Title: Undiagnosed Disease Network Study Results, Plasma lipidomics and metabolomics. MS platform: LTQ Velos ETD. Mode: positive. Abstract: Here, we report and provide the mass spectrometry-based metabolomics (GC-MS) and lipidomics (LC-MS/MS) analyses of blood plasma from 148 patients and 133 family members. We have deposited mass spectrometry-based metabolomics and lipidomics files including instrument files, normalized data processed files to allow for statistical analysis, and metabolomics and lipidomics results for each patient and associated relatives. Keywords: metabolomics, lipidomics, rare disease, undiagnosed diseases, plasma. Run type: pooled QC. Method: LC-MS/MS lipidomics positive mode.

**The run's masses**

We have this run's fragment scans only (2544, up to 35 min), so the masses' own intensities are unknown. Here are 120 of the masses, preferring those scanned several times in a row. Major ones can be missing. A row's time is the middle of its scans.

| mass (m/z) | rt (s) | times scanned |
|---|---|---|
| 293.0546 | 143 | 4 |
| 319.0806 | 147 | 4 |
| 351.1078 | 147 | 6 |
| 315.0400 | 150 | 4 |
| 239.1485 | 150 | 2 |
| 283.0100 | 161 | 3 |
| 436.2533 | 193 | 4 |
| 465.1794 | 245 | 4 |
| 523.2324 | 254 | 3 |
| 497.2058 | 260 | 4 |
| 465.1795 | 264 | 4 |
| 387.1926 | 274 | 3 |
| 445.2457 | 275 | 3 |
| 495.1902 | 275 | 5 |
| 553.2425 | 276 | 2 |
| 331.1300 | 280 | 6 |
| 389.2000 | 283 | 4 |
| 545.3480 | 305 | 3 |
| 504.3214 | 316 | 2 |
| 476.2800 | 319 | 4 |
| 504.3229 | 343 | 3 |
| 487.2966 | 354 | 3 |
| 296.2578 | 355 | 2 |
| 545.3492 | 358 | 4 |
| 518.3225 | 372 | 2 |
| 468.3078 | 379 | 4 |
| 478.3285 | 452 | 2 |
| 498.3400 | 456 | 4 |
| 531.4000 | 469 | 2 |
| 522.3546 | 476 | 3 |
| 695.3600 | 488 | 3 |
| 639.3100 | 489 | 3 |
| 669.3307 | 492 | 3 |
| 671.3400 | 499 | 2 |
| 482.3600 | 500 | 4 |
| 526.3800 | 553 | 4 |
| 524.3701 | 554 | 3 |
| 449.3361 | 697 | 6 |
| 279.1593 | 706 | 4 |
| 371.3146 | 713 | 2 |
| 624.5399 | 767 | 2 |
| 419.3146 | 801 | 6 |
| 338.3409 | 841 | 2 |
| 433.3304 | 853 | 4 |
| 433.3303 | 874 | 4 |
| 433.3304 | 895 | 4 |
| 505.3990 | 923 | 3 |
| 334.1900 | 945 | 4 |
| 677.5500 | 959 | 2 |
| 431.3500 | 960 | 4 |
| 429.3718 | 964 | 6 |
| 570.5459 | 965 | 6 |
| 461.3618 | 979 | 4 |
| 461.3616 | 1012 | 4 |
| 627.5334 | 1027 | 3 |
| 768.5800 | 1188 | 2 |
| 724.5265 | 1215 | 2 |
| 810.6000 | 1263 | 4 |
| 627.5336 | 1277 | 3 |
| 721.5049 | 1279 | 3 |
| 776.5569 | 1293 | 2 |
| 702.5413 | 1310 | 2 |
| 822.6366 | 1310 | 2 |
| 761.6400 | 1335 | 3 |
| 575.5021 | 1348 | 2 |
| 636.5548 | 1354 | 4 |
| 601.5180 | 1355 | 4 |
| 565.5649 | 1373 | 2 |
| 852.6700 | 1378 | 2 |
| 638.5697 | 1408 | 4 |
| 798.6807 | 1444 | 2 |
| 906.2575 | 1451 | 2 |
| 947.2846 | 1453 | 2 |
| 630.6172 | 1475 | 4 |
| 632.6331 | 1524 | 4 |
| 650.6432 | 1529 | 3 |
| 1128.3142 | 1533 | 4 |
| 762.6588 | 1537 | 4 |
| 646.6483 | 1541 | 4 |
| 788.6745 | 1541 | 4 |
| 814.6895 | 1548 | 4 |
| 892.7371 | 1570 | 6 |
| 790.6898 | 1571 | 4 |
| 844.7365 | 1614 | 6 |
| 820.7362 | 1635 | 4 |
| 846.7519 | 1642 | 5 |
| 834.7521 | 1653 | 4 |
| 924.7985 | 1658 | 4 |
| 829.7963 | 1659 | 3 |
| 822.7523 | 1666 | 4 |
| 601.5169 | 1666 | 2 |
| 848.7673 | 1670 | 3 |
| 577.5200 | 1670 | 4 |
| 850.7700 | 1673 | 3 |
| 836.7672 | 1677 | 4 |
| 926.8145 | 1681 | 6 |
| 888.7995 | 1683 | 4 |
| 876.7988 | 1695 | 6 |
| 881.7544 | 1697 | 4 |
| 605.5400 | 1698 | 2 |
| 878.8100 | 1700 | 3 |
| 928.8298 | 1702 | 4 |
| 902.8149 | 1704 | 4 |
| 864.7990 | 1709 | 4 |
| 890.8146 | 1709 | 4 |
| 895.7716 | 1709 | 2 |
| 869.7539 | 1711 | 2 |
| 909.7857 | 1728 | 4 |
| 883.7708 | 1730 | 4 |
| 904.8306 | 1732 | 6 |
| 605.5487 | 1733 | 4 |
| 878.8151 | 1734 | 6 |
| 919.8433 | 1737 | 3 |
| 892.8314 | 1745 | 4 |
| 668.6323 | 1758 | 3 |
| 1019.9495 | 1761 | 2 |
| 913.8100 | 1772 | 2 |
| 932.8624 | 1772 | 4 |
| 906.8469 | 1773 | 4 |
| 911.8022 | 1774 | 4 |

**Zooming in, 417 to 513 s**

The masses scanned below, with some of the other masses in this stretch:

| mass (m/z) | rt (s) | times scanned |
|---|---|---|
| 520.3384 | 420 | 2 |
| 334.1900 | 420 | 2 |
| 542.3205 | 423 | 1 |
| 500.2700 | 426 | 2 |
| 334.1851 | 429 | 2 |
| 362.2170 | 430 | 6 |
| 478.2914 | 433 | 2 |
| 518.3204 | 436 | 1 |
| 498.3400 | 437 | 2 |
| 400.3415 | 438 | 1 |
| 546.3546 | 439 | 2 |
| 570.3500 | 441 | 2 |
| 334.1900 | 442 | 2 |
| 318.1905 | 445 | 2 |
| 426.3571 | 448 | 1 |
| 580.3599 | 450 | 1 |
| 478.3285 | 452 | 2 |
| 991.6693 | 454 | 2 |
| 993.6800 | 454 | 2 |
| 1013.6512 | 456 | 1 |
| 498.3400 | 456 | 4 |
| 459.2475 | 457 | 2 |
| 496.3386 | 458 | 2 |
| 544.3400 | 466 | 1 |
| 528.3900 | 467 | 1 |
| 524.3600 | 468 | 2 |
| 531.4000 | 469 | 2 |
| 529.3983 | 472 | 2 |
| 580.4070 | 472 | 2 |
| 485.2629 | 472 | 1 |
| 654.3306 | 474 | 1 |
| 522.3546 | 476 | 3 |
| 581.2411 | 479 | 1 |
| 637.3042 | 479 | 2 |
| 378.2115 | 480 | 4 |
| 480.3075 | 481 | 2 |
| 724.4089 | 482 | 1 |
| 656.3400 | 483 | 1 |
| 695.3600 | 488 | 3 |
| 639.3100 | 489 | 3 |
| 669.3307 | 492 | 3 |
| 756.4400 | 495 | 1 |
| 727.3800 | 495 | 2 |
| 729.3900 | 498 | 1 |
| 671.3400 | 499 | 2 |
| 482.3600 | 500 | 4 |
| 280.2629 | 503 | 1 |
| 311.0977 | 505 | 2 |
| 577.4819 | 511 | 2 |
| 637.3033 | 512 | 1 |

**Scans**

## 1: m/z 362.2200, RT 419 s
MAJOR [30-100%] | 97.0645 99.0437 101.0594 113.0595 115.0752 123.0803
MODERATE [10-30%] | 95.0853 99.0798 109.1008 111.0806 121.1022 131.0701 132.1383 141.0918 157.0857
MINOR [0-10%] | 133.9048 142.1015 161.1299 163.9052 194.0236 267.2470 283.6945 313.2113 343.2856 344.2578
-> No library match. No formula scored well. Fragments with one fitting formula: 157.0857 C8H13O3+, 132.1383 C7H18NO+, 131.0701 C6H11O3+, 123.0803 C8H11O+, 115.0752 C6H11O2+, 113.0595 C6H9O2+, 111.0806 C7H11O+, 109.1008 C8H13+, 101.0594 C5H9O2+, 99.0437 C5H7O2+, 97.0645 C6H9O+, 95.0853 C7H11+.

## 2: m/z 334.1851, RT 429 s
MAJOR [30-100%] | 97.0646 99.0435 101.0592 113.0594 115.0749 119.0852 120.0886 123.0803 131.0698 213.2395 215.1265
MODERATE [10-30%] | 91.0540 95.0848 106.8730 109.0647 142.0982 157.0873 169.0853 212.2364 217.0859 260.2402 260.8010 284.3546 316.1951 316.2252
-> Likely formula C15H24O7 ([M+NH4]+, ion C15H28NO7+). A better scan would help confirm this. (p = 0.71).
Peaks:
217.0859 C13H13O3+
215.1265 C11H19O4+ (loss of C4H9NO3)
169.0853 C9H13O3+ (loss of C6H15NO4)
131.0698 C6H11O3+
123.0803 C8H11O+
119.0852 C9H11+
115.0749 C6H11O2+
113.0594 C6H9O2+
109.0647 C7H9O+
101.0592 C5H9O2+
99.0435 C5H7O2+
97.0646 C6H9O+
95.0848 C7H11+
91.0540 C7H7+

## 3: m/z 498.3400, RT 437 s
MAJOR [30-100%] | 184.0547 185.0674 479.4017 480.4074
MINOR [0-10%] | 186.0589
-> Best ion formula, uncertain: C27H48NO7+. A better scan would help confirm this. Much of the strong signal is not assigned to this ion.

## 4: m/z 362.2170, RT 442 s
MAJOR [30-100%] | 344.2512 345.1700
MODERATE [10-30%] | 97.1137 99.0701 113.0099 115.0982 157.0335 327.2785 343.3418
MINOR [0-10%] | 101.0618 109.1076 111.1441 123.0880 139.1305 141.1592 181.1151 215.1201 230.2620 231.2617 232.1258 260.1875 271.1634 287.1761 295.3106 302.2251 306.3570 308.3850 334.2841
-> Ion formula C17H32NO7+; adduct and structure open. A better scan would help confirm this.

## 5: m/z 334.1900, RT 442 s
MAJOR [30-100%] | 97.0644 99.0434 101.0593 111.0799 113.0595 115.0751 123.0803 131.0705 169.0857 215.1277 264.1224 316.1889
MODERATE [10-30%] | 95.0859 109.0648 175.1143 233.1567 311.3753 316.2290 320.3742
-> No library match. No formula scored well. Fragments with one fitting formula: 131.0705 C6H11O3+, 123.0803 C8H11O+, 115.0751 C6H11O2+, 113.0595 C6H9O2+, 109.0648 C7H9O+, 95.0859 C7H11+.

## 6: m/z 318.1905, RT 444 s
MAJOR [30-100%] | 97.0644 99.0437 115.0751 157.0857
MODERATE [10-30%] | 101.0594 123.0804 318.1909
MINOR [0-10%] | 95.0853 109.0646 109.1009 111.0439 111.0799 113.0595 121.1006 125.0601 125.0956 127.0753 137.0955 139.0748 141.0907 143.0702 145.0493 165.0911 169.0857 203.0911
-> Likely formula C15H24O6 ([M+NH4]+, ion C15H28NO6+). (p = 0.88).
Peaks:
318.1909 C15H28NO6+ (precursor)
169.0857 C9H13O3+ (loss of C6H15NO3)
157.0857 C8H13O3+ (loss of C7H15NO3)
145.0493 C6H9O4+ (loss of C9H19NO2)
141.0907 C8H13O2+ (loss of C7H15NO4)
137.0955 C9H13O+ (loss of C6H15NO5)
125.0601 C7H9O2+ (loss of C8H19NO4)
123.0804 C8H11O+ (loss of C7H17NO5)
115.0751 C6H11O2+
113.0595 C6H9O2+
109.0646 C7H9O+
101.0594 C5H9O2+
99.0437 C5H7O2+
97.0644 C6H9O+
95.0853 C7H11+
Structure candidates for C15H24O6 [M+NH4]+, most likely first:
11% CC=COC1C(C2COC(C)(C)O2)OC2OC(C)(C)OC21
89% none of these

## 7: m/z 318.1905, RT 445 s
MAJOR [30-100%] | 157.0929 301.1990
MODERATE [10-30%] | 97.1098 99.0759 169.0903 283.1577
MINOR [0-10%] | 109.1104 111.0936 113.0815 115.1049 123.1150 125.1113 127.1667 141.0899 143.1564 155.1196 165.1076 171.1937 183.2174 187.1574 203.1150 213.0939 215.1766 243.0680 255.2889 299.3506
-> Ion formula C15H28NO6+; adduct and structure open. A better scan would help confirm this. Much of the strong signal is not assigned to this ion.

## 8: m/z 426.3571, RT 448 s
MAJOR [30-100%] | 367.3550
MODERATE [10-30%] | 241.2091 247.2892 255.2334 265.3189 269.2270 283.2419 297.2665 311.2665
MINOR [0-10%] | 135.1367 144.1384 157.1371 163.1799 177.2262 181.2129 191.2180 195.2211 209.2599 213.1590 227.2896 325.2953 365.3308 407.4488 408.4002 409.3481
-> Best ion formula, uncertain: C25H48NO4+. A better scan would help confirm this.

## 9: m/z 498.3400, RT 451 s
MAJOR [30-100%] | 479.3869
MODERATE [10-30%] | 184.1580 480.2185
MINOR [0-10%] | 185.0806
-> Best ion formula, uncertain: C27H48NO7+. A better scan would help confirm this. Much of the strong signal is not assigned to this ion.

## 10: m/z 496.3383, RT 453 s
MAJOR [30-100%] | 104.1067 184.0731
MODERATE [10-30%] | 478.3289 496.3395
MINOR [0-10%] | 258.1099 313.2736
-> [M+H]+ of LPC 16:0, C24H50NO7P (rule-based lipid annotation). The spectrum gives chain length, not branching or attachment site.
Peaks:
496.3395 C24H51NO7P+ (precursor)
478.3289 C24H49NO6P+ (loss of H2O)
184.0731 C5H15NO4P+
104.1067 C5H14NO+

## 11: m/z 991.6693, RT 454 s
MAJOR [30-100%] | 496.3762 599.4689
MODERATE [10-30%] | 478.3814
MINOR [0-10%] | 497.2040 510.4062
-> Elutes with scan 10, and together they fit one molecule, C24H50NO7P, as [M+H]+ there and [2M+H]+ here. That would make the ion C48H101N2O14P2+.
Peaks:
599.4689 C30H69N2O5P2+
510.4062 C30H57NO3P+

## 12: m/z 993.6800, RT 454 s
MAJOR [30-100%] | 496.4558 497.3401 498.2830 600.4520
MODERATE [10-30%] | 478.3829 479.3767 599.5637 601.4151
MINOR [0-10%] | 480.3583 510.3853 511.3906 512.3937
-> Best ion formula, uncertain: C48H101N2O14P2+. What was isolated is the M+2 isotope of that ion. (p = 0.50)

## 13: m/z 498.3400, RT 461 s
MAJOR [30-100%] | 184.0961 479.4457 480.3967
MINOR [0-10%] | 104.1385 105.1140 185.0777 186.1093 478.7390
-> Best ion formula, uncertain: C27H48NO7+. A better scan would help confirm this. Much of the strong signal is not assigned to this ion.

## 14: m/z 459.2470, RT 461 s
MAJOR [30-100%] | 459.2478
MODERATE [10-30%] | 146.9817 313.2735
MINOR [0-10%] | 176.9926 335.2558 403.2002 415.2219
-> [M+Na]+ of C21H41O7P; a weak lead is C=COP(=O)(O)OCC(O)COC(=O)CCCCCCCCCCCCCCC or something close to it. (p = 0.51). Class: Glycerophospholipids.
Peaks:
459.2478 C21H41NaO7P+ (precursor)
313.2735 C19H37O3+ (loss of C2H4NaO4P)
146.9817 C2H5NaO4P+
Structure candidates for C21H41O7P [M+Na]+, most likely first:
25% C=COP(=O)(O)OCC(O)COC(=O)CCCCCCCCCCCCCCC
10% CCCCCCCCCCCCCCCC(=O)OCC(O)COP1(=O)OCCO1 (in silico)
65% none of these

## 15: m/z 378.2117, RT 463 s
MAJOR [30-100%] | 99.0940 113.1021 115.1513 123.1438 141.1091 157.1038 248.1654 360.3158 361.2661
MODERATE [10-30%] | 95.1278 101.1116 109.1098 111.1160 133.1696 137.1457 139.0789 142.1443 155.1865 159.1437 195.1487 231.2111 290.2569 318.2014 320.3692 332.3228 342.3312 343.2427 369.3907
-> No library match. No formula scored well. Fragments with one fitting formula: 111.1160 C8H15+.

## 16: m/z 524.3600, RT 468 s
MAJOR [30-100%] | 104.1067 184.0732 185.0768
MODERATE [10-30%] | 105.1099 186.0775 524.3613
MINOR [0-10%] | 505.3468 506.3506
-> Ion formula C26H53NO7P+; adduct and structure open. (p = 0.94) Class: Glycerophospholipids. What was isolated is the M+2 isotope of that ion.

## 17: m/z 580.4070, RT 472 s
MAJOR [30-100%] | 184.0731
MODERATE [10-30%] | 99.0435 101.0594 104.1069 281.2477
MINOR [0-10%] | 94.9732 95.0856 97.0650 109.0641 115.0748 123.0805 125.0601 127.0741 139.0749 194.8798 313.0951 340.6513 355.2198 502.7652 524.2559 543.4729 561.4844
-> Best ion formula, uncertain: C28H59N3O7P+. A better scan would help confirm this. (p = 0.72).
Peaks:
281.2477 C18H33O2+
184.0731 C5H15NO4P+
139.0749 C8H11O2+
125.0601 C7H9O2+
123.0805 C8H11O+
115.0748 C6H11O2+
109.0641 C7H9O+
104.1069 C5H14NO+
101.0594 C5H9O2+
99.0435 C5H7O2+
97.0650 C6H9O+
95.0856 C7H11+

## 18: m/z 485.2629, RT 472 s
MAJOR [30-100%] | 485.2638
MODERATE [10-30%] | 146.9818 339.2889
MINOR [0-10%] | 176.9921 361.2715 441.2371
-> Likely formula C23H43O7P ([M+Na]+, ion C23H43NaO7P+). (p = 0.95).
Peaks:
485.2638 C23H43NaO7P+ (precursor)
441.2371 C21H39NaO6P+ (loss of C2H4O)
339.2889 C21H39O3+ (loss of C2H4NaO4P)
146.9818 C2H5NaO4P+
Structure candidates for C23H43O7P [M+Na]+, most likely first:
17% CCCCCCCCC=CCCCCCCCC(=O)OCC(O)COP1(=O)OCCO1 (in silico)
3% C=COP(=O)(O)OCC(O)COC(=O)CCCCCCCC=CCCCCCCCC (in silico)
80% none of these

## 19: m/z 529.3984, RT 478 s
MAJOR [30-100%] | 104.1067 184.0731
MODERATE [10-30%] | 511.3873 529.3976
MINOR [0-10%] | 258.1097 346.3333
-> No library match. Candidate ion formulas, none certain: C32H53N2O4+, score 0.83; C25H58N2O7P+, score 0.15. Top candidate: [M+H]+ of C32H52N2O4. If C32H53N2O4+: assigned ions: 511.3873 C32H51N2O3+, 104.1067 C5H14NO+. Precursor loses H2O to 511.3873.

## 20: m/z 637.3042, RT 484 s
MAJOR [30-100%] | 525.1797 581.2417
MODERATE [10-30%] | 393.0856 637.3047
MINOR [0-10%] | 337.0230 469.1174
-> Best ion formula, uncertain: C33H51O8P2+. This ion alone may not settle the call. (p = 0.72).
Peaks:
637.3047 C33H51O8P2+ (precursor)
581.2417 C29H43O8P2+ (loss of C4H8)
525.1797 C25H35O8P2+ (loss of C8H16)
469.1174 C21H27O8P2+ (loss of C12H24)
393.0856 C15H23O8P2+
337.0230 C11H15O8P2+

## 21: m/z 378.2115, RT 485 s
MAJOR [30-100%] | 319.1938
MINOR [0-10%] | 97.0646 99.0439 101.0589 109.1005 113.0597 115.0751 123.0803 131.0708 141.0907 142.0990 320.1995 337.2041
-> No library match. No formula scored well. Fragments with one fitting formula: 141.0907 C8H13O2+, 99.0439 C5H7O2+, 97.0646 C6H9O+.

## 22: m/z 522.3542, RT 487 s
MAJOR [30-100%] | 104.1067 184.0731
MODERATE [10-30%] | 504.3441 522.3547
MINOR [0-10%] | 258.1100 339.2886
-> Level 3: LPC 18:1 | C26H52NO7P | [M+H]+.
Peaks:
522.3547 C26H53NO7P+ (precursor)
504.3441 C26H51NO6P+ (loss of H2O)
184.0731 C5H15NO4P+
104.1067 C5H14NO+

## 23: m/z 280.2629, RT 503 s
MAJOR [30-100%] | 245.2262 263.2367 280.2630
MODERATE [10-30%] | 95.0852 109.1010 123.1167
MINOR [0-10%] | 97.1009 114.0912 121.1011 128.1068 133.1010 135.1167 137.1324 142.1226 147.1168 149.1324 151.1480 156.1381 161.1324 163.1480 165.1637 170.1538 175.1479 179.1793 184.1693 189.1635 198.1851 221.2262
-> Ion formula C18H34NO+; adduct and structure open. (p = 1.00).
Peaks:
280.2630 C18H34NO+ (precursor)
263.2367 C18H31O+ (loss of NH3)
245.2262 C18H29+ (loss of H2O + NH3)
221.2262 C16H29+ (loss of C2H5NO)
198.1851 C12H24NO+ (loss of C6H10)
184.1693 C11H22NO+ (loss of C7H12)
179.1793 C13H23+ (loss of C5H11NO)
170.1538 C10H20NO+ (loss of C8H14)
165.1637 C12H21+ (loss of C6H13NO)
163.1480 C12H19+ (loss of C6H15NO)
156.1381 C9H18NO+ (loss of C9H16)
151.1480 C11H19+ (loss of C7H15NO)
149.1324 C11H17+ (loss of C7H17NO)
147.1168 C11H15+
142.1226 C8H16NO+ (loss of C10H18)
137.1324 C10H17+ (loss of C8H17NO)
135.1167 C10H15+ (loss of C8H19NO)
133.1010 C10H13+
128.1068 C7H14NO+ (loss of C11H20)
123.1167 C9H15+ (loss of C9H19NO)
121.1011 C9H13+ (loss of C9H21NO)
114.0912 C6H12NO+ (loss of C12H22)
109.1010 C8H13+ (loss of C10H21NO)
97.1009 C7H13+ (loss of C11H21NO)
95.0852 C7H11+ (loss of C11H23NO)

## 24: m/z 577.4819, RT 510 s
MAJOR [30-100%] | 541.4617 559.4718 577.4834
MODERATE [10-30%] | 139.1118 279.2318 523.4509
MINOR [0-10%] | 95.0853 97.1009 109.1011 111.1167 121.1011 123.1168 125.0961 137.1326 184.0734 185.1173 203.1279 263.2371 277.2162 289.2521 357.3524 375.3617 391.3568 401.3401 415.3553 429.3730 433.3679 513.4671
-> Ion formula C36H65O5+; adduct and structure open. (p = 0.99).
Peaks:
577.4834 C36H65O5+ (precursor)
559.4718 C36H63O4+ (loss of H2O)
541.4617 C36H61O3+ (loss of 2 H2O)
523.4509 C36H59O2+ (loss of 3 H2O)
513.4671 C35H61O2+ (loss of CH2O2 + H2O)
433.3679 C28H49O3+ (loss of C8H16O2)
429.3730 C29H49O2+ (loss of C7H16O3)
415.3553 C28H47O2+ (loss of C8H18O3)
401.3401 C27H45O2+ (loss of C9H20O3)
391.3568 C26H47O2+ (loss of C10H18O3)
375.3617 C26H47O+
357.3524 C26H45+
289.2521 C20H33O+
279.2318 C18H31O2+
277.2162 C18H29O2+
263.2371 C18H31O+
203.1279 C10H19O4+
185.1173 C10H17O3+
139.1118 C9H15O+
137.1326 C10H17+
125.0961 C8H13O+
123.1168 C9H15+
121.1011 C9H13+
109.1011 C8H13+
97.1009 C7H13+
95.0853 C7H11+

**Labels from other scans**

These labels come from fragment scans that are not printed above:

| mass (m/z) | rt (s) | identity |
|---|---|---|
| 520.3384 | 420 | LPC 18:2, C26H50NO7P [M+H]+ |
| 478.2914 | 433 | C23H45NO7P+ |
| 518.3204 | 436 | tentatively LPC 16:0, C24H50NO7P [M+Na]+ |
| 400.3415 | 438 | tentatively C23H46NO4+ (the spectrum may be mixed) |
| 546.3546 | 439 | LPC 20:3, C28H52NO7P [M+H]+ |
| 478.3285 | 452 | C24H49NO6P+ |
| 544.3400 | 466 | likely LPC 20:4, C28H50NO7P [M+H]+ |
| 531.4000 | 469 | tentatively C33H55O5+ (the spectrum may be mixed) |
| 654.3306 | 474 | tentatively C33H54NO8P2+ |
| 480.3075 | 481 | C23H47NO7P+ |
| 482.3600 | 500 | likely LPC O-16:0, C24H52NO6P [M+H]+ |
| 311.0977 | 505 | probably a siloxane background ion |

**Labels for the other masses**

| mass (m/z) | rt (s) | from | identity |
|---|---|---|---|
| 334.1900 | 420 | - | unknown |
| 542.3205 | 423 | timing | probably [M+Na]+ of the molecule that gives 520.3384 (LPC 18:2) |
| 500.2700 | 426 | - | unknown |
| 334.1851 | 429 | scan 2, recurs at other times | probably C15H24O7 [M+NH4]+ (perhaps background, or a peak's tail) |
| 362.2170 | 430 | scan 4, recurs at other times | probably C17H32NO7+ (perhaps background, or a peak's tail) |
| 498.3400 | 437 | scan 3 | tentatively C27H48NO7+ (the spectrum may be mixed) |
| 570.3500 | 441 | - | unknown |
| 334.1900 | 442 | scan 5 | unknown |
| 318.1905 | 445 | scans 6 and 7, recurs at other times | probably C15H24O6 [M+NH4]+ (perhaps background, or a peak's tail) |
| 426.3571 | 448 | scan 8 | tentatively C25H48NO4+ |
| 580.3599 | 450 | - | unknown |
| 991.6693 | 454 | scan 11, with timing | probably [2M+H]+ of the molecule that gives 496.3386 (LPC 16:0) |
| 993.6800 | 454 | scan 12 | perhaps an isotope peak of C48H101N2O14P2+ |
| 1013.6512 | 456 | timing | probably [2M+Na]+ of the molecule that gives 496.3386 (LPC 16:0) |
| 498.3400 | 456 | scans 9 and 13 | tentatively C27H48NO7+ (the spectrum may be mixed) |
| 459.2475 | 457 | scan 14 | tentatively C=COP(=O)(O)OCC(O)COC(=O)CCCCCCCCCCCCCCC or an isomer, C21H41O7P [M+Na]+ |
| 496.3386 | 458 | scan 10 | LPC 16:0, C24H50NO7P [M+H]+ |
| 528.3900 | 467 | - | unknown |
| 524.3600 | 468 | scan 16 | perhaps an isotope peak of C26H53NO7P+ |
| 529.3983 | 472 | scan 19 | unknown |
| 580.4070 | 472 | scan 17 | tentatively C28H59N3O7P+ |
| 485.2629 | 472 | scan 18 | probably C23H43O7P [M+Na]+ |
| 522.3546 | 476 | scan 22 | LPC 18:1, C26H52NO7P [M+H]+ |
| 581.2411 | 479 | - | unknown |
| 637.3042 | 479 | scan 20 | tentatively C33H51O8P2+ |
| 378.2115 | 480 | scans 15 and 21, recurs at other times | unknown (perhaps background, or a peak's tail) |
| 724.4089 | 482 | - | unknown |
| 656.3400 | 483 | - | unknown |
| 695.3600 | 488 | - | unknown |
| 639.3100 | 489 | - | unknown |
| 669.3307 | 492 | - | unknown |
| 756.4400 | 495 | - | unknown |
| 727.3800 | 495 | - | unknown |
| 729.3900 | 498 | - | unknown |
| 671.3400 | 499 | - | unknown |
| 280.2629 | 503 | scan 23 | C18H34NO+ |
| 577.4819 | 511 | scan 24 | C36H65O5+ |
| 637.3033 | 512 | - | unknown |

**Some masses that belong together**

- At 420 s, 2 masses probably come from one molecule, LPC 18:2 (C26H50NO7P): 520.3384 [M+H]+ and 542.3205 [M+Na]+.
- At 458 s, 3 masses probably come from one molecule, LPC 16:0 (C24H50NO7P): 496.3386 [M+H]+, 991.6693 [2M+H]+ and 1013.6512 [2M+Na]+.